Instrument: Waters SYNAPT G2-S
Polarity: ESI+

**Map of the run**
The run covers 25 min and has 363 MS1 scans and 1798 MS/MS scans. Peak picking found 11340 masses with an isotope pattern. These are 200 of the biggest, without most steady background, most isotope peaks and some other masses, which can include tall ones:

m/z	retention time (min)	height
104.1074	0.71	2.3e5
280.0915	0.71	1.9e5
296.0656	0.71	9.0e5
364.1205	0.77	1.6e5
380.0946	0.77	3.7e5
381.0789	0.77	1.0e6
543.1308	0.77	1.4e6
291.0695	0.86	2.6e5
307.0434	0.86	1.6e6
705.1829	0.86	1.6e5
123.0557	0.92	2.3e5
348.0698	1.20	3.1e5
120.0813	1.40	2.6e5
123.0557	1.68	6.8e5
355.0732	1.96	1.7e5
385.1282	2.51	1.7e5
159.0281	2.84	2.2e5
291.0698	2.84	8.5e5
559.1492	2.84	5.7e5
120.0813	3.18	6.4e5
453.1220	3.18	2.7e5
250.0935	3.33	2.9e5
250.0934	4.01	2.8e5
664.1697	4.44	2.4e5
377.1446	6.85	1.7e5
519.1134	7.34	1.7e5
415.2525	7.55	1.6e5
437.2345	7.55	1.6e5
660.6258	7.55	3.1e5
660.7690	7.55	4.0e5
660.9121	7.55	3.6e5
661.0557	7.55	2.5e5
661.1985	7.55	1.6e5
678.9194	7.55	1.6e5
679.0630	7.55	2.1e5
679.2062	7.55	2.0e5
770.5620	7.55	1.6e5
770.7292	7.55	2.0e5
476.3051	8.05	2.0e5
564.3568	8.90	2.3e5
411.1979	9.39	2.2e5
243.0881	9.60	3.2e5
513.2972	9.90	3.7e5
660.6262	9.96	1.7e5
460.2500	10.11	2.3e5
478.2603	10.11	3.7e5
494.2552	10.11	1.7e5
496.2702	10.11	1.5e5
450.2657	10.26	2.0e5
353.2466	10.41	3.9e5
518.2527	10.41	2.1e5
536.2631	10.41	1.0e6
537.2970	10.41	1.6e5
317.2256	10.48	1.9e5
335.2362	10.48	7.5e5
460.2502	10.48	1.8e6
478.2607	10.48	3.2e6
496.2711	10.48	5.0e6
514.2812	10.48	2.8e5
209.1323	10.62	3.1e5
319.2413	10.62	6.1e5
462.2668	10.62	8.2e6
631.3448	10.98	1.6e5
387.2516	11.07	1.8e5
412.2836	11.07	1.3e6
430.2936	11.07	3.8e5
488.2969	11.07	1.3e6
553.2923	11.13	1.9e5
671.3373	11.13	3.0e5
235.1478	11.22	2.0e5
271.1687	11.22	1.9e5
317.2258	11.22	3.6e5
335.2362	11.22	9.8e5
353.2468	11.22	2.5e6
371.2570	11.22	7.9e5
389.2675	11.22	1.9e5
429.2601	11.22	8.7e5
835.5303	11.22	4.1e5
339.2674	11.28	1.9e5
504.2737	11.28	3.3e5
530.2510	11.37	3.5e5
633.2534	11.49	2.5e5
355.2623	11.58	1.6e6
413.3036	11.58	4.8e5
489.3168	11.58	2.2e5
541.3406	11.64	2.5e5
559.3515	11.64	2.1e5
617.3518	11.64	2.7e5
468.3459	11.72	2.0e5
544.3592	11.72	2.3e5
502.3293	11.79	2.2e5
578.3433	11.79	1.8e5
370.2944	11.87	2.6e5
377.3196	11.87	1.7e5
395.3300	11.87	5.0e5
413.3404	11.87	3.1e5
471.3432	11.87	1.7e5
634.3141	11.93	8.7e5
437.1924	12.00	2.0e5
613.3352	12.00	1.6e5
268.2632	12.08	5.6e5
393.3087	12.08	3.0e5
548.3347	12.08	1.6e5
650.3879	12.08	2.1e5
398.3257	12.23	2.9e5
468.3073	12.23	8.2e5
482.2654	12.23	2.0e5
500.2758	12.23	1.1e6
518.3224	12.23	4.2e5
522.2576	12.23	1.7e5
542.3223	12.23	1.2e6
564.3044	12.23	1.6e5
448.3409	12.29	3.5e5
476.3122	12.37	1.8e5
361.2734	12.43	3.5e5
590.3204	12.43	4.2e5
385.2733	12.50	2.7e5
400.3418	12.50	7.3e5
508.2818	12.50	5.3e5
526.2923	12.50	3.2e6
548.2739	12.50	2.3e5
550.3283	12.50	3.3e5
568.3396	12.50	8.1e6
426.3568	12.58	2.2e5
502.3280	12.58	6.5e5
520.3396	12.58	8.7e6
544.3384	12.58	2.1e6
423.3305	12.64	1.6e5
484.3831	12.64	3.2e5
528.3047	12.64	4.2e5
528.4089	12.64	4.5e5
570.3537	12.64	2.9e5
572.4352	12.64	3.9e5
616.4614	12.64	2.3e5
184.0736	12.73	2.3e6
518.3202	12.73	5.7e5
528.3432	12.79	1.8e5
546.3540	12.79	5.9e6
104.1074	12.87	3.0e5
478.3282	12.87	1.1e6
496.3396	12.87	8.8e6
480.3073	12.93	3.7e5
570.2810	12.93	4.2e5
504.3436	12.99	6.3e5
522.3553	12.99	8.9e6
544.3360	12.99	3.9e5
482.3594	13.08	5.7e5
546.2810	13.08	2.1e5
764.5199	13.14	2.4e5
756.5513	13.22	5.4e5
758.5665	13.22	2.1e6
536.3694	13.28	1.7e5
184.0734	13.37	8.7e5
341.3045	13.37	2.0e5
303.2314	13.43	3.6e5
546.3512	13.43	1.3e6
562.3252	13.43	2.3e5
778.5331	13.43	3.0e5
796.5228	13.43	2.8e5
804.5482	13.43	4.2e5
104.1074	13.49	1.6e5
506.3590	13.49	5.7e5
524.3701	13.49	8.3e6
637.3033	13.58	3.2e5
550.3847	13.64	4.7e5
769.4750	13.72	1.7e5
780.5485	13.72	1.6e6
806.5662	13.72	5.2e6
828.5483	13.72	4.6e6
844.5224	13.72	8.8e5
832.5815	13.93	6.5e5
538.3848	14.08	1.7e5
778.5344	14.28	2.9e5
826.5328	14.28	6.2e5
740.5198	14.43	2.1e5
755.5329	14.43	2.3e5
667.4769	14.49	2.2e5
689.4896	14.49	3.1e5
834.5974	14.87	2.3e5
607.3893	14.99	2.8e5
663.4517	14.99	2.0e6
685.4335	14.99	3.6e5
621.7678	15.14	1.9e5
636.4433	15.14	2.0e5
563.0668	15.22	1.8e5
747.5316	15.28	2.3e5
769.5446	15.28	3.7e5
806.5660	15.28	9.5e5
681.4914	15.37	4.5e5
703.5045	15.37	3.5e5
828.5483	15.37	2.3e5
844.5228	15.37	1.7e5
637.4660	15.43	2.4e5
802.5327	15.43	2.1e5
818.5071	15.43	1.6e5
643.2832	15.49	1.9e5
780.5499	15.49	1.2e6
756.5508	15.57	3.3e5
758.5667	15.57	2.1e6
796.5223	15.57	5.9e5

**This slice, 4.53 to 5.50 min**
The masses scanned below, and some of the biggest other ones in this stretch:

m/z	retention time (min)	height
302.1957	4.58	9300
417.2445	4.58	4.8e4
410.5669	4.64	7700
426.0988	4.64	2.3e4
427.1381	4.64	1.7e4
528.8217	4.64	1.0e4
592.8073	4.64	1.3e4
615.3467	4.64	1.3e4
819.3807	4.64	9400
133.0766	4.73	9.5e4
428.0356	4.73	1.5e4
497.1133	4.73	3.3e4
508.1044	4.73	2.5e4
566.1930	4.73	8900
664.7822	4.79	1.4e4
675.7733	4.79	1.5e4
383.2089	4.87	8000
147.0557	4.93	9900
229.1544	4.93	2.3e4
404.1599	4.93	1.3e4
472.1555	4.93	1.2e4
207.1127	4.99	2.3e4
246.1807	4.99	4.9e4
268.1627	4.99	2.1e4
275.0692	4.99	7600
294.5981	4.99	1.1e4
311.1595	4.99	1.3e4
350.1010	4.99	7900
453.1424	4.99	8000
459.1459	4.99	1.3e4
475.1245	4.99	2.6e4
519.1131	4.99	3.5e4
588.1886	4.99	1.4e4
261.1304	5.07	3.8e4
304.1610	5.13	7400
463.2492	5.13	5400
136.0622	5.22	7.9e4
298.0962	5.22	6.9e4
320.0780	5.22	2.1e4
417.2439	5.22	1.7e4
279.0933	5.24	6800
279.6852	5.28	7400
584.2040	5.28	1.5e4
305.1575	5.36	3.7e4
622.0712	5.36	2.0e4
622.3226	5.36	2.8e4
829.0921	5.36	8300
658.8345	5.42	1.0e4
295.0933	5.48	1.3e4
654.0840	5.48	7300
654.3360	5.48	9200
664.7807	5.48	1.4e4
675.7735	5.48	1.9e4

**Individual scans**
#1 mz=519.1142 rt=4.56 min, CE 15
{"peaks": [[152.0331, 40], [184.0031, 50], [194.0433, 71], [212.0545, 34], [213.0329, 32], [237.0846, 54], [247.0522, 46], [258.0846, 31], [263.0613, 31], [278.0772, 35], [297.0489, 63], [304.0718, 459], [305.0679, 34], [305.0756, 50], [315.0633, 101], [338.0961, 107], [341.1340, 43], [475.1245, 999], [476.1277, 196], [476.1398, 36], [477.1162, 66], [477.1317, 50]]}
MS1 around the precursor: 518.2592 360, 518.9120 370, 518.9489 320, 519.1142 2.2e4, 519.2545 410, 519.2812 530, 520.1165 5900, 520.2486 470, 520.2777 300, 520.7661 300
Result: Likely iron adduct ion: FeC18H29N3O11+.

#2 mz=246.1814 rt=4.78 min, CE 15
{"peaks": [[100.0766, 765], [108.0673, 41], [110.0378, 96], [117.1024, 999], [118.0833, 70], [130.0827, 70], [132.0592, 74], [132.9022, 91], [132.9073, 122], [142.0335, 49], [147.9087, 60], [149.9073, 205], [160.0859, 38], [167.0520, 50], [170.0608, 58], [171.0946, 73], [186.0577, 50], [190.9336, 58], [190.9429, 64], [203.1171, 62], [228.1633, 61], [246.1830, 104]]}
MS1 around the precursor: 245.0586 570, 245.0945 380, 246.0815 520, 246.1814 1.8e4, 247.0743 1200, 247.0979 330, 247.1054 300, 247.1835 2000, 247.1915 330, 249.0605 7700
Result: Low-mass fragments fit 117.1024 C5H13N2O+, 100.0766 C5H10NO+. Formula: undetermined. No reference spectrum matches.

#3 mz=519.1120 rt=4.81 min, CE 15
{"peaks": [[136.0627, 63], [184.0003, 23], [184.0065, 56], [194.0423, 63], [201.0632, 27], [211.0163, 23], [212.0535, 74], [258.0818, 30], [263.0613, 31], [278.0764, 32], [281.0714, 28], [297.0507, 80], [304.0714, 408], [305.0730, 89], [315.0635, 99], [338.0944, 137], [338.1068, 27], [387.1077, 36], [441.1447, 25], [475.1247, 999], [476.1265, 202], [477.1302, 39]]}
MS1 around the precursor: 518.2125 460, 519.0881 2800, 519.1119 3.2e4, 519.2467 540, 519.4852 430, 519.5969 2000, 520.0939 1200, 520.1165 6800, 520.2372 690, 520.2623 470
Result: Likely iron adduct ion: FeC18H29N3O11+.

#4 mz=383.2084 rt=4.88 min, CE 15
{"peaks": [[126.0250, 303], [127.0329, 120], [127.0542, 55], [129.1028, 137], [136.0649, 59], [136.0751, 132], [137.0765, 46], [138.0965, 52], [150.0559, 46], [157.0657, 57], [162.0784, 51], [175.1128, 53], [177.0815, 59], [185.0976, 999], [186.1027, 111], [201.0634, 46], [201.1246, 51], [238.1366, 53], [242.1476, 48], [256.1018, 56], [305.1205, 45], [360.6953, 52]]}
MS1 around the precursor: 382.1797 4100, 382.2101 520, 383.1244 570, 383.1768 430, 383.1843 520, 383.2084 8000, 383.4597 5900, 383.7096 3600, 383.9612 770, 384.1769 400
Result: Low-mass fragments fit 129.1028 C6H13N2O+, 127.0542 C10H7+. Formula: undetermined. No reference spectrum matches. The spectrum may be mixed.

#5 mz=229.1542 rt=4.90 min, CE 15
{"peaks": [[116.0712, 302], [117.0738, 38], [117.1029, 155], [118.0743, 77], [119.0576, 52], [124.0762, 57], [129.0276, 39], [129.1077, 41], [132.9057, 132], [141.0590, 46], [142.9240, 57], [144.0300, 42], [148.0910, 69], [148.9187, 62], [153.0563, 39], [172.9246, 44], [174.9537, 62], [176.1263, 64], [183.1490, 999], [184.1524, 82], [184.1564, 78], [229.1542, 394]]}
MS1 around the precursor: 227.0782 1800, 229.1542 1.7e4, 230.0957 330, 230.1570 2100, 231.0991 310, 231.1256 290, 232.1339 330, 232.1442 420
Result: Ion formula probably C11H21N2O3+. Likely class: Carboxylic acids and derivatives.
Peak assignments: 116.0712 C5H10NO2+; 117.1029 C5H13N2O+; 124.0762 C7H10NO+; 183.1490 C10H19N2O+ (loss of CH2O2); 229.1542 C11H21N2O3+ (precursor)

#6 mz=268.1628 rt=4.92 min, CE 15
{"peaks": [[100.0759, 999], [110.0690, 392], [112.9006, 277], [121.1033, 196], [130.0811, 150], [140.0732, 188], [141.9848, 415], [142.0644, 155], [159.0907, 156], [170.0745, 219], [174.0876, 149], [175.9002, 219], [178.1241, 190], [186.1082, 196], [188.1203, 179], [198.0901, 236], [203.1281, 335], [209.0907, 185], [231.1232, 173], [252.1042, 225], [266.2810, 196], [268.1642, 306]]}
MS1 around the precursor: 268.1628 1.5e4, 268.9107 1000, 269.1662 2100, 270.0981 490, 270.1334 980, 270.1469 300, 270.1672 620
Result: Losses from the precursor: C3H9N to 209.0907. Low-mass fragments fit 174.0876 C6H12N3O3+, 100.0759 C5H10NO+. Formula: undetermined. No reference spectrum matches.

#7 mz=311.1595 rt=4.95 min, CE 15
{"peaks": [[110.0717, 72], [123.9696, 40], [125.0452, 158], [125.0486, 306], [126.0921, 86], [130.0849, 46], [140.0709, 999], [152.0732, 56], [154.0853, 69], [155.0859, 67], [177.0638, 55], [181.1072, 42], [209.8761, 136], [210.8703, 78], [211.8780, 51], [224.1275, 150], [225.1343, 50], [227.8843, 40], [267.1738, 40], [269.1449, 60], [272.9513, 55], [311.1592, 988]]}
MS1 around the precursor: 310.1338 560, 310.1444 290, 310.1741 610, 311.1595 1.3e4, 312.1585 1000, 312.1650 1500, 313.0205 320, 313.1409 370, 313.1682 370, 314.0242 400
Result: Low-mass fragments fit 155.0859 C12H11+, 140.0709 C7H10NO2+, 126.0921 C7H12NO+, 110.0717 C5H8N3+. Formula: undetermined. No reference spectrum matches.

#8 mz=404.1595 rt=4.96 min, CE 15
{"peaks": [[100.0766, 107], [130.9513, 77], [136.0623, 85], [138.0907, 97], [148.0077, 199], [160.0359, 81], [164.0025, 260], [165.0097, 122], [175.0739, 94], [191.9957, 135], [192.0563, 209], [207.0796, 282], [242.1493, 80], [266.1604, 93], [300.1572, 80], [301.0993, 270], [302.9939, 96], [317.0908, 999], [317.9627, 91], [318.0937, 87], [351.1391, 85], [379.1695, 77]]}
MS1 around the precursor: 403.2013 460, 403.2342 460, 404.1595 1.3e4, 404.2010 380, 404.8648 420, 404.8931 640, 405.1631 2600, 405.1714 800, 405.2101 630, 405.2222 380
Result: Low-mass fragments fit 136.0623 C5H6N5+, 100.0766 C5H10NO+. Formula: undetermined. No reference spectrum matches.

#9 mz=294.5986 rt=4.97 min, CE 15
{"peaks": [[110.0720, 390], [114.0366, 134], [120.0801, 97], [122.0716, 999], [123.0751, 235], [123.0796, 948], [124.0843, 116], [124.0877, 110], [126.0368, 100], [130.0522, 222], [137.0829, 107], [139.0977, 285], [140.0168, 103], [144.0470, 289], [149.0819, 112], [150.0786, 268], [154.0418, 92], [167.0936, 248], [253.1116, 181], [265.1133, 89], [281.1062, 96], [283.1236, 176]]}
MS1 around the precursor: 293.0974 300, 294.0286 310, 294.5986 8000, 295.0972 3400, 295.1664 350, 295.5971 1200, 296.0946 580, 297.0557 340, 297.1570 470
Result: Formula: undetermined. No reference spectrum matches.

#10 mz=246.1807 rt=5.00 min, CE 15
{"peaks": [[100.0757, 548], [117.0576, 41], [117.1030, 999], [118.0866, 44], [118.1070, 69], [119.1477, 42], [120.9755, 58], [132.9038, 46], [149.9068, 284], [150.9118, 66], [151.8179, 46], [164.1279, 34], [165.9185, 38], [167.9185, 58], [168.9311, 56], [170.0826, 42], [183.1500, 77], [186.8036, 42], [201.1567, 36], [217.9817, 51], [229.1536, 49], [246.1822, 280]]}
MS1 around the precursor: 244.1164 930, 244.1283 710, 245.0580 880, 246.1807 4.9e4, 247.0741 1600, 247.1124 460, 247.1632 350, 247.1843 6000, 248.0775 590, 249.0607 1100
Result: Ion formula probably C11H24N3O3+. The call may need more than this one scan.
Peak assignments: 100.0757 C5H10NO+; 117.1030 C5H13N2O+; 118.0866 C5H12NO2+; 183.1500 C10H19N2O+ (loss of CH5NO2); 246.1822 C11H24N3O3+ (precursor)
Chance of each structure for C11H24N3O3 [M]+: C[N+](C)(C)CC(=O)NCCCCC(N)C(=O)O: 15%; C[N+](C)(C)CC(=O)NC(CCCCN)C(=O)O (in silico): 4%; none of these: 81%

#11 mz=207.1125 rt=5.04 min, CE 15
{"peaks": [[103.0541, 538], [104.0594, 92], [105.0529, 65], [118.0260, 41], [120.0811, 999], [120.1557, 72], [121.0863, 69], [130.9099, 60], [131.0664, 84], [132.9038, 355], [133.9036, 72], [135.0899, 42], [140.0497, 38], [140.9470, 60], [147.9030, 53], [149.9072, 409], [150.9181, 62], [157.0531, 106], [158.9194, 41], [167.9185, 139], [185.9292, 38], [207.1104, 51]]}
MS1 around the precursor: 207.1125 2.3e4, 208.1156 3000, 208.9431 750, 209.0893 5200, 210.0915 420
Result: Ion formula probably C11H15N2O2+. Likely class: Carboxylic acids and derivatives.
Peak assignments: 103.0541 C8H7+; 120.0811 C8H10N+ (loss of C3H5NO2); 157.0531 C10H7NO+•

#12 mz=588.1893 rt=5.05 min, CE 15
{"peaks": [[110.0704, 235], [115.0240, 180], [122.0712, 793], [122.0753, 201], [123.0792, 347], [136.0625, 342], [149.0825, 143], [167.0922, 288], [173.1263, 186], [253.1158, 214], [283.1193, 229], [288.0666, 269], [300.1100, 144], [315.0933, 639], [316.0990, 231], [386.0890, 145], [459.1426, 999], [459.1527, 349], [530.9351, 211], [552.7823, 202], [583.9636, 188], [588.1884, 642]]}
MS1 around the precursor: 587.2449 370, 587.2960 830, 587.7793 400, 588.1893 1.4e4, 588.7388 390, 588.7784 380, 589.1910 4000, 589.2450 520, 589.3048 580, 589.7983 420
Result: Low-mass fragments fit 149.0825 C7H9N4+, 122.0712 C6H8N3+. Formula: undetermined. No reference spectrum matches.

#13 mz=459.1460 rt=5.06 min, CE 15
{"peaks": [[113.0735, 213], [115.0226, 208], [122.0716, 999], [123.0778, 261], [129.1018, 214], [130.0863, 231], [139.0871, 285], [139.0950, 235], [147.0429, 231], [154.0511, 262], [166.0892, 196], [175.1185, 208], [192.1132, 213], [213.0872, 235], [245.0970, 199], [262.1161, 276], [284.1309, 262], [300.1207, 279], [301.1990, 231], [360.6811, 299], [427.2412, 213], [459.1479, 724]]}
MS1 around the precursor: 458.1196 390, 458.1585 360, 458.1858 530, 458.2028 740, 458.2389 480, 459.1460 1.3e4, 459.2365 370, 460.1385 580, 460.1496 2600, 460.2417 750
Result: Low-mass fragments fit 154.0511 C7H8NO3+, 139.0871 C7H11N2O+, 122.0716 C6H8N3+. Formula: undetermined. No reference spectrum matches.

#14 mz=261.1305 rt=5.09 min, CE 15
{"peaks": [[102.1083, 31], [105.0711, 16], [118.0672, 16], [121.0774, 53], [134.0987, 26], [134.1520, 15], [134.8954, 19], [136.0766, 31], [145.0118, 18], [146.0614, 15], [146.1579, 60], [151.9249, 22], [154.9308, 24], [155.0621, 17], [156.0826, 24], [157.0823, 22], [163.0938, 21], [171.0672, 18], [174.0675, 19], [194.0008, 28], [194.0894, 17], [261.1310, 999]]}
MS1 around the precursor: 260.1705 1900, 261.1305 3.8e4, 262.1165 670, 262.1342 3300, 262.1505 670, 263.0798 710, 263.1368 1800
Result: Formula: undetermined. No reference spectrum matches.

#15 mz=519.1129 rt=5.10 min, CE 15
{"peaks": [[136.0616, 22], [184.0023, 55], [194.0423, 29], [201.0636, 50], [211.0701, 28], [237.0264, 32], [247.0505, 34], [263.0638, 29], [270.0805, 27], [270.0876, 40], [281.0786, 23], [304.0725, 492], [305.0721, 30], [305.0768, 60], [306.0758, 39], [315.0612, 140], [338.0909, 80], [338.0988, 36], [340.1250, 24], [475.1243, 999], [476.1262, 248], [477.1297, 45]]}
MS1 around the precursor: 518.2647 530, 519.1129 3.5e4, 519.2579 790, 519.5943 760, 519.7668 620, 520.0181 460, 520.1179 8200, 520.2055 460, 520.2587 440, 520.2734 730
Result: Likely iron adduct ion: FeC18H29N3O11+.

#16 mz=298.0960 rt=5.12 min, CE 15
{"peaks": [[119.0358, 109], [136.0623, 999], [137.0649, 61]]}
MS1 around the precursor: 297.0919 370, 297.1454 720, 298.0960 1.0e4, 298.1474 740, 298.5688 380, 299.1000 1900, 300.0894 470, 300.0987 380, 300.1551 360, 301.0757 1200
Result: Likely 5'-methylthioadenosine, CSCC1OC(n2cnc3c(N)ncnc32)C(O)C1O (C11H15N5O3S, [M+H]+).
Peak assignments: 119.0358 C5H3N4+; 136.0623 C5H6N5+ protonated adenine
Chance of each structure for C11H15N5O3S [M+H]+: 5'-methylthioadenosine, CSCC1OC(n2cnc3c(N)ncnc32)C(O)C1O: 73%; none of these: 27%

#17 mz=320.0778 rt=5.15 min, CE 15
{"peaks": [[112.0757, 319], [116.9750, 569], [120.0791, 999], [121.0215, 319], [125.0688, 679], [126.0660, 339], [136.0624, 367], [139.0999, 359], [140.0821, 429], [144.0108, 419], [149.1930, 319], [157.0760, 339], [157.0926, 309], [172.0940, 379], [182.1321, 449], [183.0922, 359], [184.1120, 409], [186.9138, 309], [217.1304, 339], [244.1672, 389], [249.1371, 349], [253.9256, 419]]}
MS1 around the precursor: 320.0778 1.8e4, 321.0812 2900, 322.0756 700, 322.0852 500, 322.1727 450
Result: Appears at about the same time as scan 16, and together they fit one molecule, C11H15N5O3S, as [M+H]+ there and [M+Na]+ here. The ion is then C11H15N5NaO3S+.

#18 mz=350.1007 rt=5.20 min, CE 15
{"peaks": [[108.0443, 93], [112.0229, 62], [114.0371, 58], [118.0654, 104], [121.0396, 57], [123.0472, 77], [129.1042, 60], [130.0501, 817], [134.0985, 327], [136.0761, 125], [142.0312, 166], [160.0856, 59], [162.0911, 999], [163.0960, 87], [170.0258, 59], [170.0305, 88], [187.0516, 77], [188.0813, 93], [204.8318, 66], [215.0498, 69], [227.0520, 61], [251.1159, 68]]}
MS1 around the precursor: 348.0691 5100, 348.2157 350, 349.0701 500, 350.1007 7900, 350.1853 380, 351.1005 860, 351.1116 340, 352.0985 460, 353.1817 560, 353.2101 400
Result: Low-mass fragments fit 136.0761 C8H10NO+, 130.0501 C5H8NO3+, 118.0654 C8H8N+. Formula: undetermined. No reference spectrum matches.

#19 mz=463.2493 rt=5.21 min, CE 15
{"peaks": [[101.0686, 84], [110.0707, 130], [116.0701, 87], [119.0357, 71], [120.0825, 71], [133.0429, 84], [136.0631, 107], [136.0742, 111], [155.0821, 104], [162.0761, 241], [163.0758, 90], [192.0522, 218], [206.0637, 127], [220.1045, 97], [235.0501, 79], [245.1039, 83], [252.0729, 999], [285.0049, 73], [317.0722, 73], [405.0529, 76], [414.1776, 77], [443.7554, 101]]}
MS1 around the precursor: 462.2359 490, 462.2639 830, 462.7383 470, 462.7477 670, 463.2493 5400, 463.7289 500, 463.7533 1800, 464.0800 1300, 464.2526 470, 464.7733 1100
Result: Ion formula probably C26H39O5S+. This ion alone may not settle the call. Some main peaks are unassigned, so the spectrum may be mixed. The spectrum may be mixed.

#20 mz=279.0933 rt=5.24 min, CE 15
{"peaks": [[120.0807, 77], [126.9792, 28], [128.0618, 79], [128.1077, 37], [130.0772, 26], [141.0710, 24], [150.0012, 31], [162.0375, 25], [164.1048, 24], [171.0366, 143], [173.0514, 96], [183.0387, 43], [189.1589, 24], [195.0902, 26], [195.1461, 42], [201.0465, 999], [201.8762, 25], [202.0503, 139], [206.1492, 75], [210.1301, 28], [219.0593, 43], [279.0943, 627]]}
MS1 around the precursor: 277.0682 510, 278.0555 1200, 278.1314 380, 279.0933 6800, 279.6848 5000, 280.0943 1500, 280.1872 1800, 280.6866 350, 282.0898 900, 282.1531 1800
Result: Tentatively Triphenylphosphine oxide, O=P(c1ccccc1)(c1ccccc1)c1ccccc1 (C18H15OP, [M+H]+). Likely class: Benzene and substituted derivatives. This scan alone may not settle the call. The spectrum may be mixed.
Peak assignments: 201.0465 C12H10OP+ (loss of C6H6); 279.0943 C18H16OP+ (precursor)
Chance of each structure for C18H15OP [M+H]+: Triphenylphosphine oxide, O=P(c1ccccc1)(c1ccccc1)c1ccccc1: 67%; none of these: 33%

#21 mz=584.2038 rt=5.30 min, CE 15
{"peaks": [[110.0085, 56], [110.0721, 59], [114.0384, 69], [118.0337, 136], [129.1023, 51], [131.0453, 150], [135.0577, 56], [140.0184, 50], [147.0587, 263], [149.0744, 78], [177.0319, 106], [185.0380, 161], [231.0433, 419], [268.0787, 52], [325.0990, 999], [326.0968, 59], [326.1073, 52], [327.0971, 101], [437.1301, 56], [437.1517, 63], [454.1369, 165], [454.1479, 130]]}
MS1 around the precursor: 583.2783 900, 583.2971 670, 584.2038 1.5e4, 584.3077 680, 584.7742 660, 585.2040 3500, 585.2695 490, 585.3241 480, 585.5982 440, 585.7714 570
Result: C21H38N5O10S2+; most likely C21H37N5O10S2 as [M+H]+. No structure assigned.
Peak assignments: 110.0085 CH4NO5+; 110.0721 C5H8N3+; 114.0384 C5H8NS+; 129.1023 C6H13N2O+; 131.0453 C4H7N2O3+; 140.0184 C2H6NO6+; 147.0587 C5H11N2OS+; 149.0744 C5H13N2OS+; 185.0380 C7H9N2O2S+; 326.1073 C15H20NO5S+; 327.0971 C9H19N4O7S+; 437.1301 C18H29O8S2+; 454.1479 C20H28N3O5S2+
Chance of each structure for C21H37N5O10S2 [M+H]+: CC(C)(CO)C(O)C(=O)NCCC(=O)NCCSSCC(NC(=O)CCC(N)C(=O)O)C(=O)NCC(=O)O (in silico): 20%; none of these: 80%

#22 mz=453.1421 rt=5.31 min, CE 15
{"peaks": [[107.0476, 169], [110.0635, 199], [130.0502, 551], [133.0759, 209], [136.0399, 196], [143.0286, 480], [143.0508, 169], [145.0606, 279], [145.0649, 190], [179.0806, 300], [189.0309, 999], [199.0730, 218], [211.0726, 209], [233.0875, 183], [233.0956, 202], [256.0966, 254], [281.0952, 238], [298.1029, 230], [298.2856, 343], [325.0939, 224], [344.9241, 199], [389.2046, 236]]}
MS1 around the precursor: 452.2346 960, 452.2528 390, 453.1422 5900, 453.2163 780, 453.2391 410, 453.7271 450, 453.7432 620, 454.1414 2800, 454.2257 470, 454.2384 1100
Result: Low-mass fragments fit 145.0606 C5H9N2O3+, 133.0759 C8H9N2+, 130.0502 C5H8NO3+. Formula: undetermined. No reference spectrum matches. The spectrum may be mixed.

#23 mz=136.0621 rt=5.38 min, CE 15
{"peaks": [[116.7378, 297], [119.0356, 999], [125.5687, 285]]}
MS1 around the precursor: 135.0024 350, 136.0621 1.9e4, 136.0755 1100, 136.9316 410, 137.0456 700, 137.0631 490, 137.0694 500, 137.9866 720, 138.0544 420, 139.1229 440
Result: Composition C5H6N5+; not identified further. This scan alone may not settle the call.
Peak assignments: 119.0356 C5H3N4+ (loss of NH3)

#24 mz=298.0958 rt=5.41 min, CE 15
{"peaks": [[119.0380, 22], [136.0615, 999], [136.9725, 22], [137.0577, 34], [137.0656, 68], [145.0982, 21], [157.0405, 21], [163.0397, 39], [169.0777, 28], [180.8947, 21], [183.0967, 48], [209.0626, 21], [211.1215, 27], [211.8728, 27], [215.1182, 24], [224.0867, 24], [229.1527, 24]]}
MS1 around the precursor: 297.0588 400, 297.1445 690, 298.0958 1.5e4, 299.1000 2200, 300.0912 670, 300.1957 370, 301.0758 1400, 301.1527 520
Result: Formula: undetermined. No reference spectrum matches.

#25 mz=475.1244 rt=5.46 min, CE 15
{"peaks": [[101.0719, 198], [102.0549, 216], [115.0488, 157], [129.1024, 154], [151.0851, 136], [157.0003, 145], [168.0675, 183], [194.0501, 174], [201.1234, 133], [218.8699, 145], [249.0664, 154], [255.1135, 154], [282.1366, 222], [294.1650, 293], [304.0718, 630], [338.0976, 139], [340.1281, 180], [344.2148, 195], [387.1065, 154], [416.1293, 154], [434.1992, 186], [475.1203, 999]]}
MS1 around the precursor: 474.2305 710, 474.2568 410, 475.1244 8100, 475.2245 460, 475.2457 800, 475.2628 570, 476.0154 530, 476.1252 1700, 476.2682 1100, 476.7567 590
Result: Low-mass fragments fit 102.0549 C4H8NO2+, 101.0719 C4H9N2O+. Formula: undetermined. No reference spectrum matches. The spectrum may be mixed.

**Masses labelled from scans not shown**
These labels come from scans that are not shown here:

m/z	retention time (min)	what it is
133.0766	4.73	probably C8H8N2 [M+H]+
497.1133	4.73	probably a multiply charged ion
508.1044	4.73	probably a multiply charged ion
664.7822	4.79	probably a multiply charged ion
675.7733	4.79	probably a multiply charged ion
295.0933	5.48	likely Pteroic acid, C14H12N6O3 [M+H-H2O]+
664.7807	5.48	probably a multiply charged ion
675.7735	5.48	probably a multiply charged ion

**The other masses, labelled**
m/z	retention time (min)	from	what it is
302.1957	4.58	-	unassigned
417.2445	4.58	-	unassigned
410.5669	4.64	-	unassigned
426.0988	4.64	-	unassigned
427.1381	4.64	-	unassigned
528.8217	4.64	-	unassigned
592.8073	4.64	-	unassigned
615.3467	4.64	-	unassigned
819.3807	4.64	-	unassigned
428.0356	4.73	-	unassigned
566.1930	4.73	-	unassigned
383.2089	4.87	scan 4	unassigned
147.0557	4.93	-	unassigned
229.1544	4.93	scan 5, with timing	probably [M+H-NH3]+ of the molecule that gives 246.1807 (tentatively C11H23N3O3)
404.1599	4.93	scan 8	unassigned
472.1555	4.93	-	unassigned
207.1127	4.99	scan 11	tentatively C11H15N2O2+
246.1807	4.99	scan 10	tentatively C11H24N3O3+, which with 268.1627 and 229.1544 fits [M+H]+ of C11H23N3O3
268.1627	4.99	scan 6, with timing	probably [M+Na]+ of the molecule that gives 246.1807 (tentatively C11H23N3O3)
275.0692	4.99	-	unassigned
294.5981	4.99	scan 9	unassigned
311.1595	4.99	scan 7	unassigned
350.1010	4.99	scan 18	unassigned
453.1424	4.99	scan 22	unassigned
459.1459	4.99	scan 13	unassigned
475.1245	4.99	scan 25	unassigned
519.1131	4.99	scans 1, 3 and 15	probably an iron adduct ion
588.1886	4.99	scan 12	unassigned
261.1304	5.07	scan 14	unassigned
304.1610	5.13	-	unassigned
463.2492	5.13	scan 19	tentatively C26H39O5S+ (the spectrum may be mixed)
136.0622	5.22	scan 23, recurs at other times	probably C5H6N5+ (perhaps background, or a peak's tail)
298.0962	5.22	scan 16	likely 5'-methylthioadenosine, C11H15N5O3S [M+H]+
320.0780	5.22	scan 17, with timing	probably [M+Na]+ of the molecule that gives 298.0962 (likely 5'-methylthioadenosine)
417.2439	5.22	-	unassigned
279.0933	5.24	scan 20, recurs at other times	tentatively Triphenylphosphine oxide, C18H15OP [M+H]+ (the spectrum may be mixed), usually a lab contaminant (perhaps background, or a peak's tail)
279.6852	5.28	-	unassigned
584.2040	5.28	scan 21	probably C21H37N5O10S2 [M+H]+
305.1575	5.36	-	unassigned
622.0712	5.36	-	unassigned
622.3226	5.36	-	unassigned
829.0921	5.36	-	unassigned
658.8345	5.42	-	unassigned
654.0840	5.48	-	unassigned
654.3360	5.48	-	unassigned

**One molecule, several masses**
- At 4.99 min, 3 masses probably come from one molecule, C11H23N3O3: 246.1807 [M+H]+, 268.1627 [M+Na]+ and 229.1544 [M+H-NH3]+.
- At 5.22 min, 2 masses probably come from one molecule, likely 5'-methylthioadenosine (C11H15N5O3S): 298.0962 [M+H]+ and 320.0780 [M+Na]+.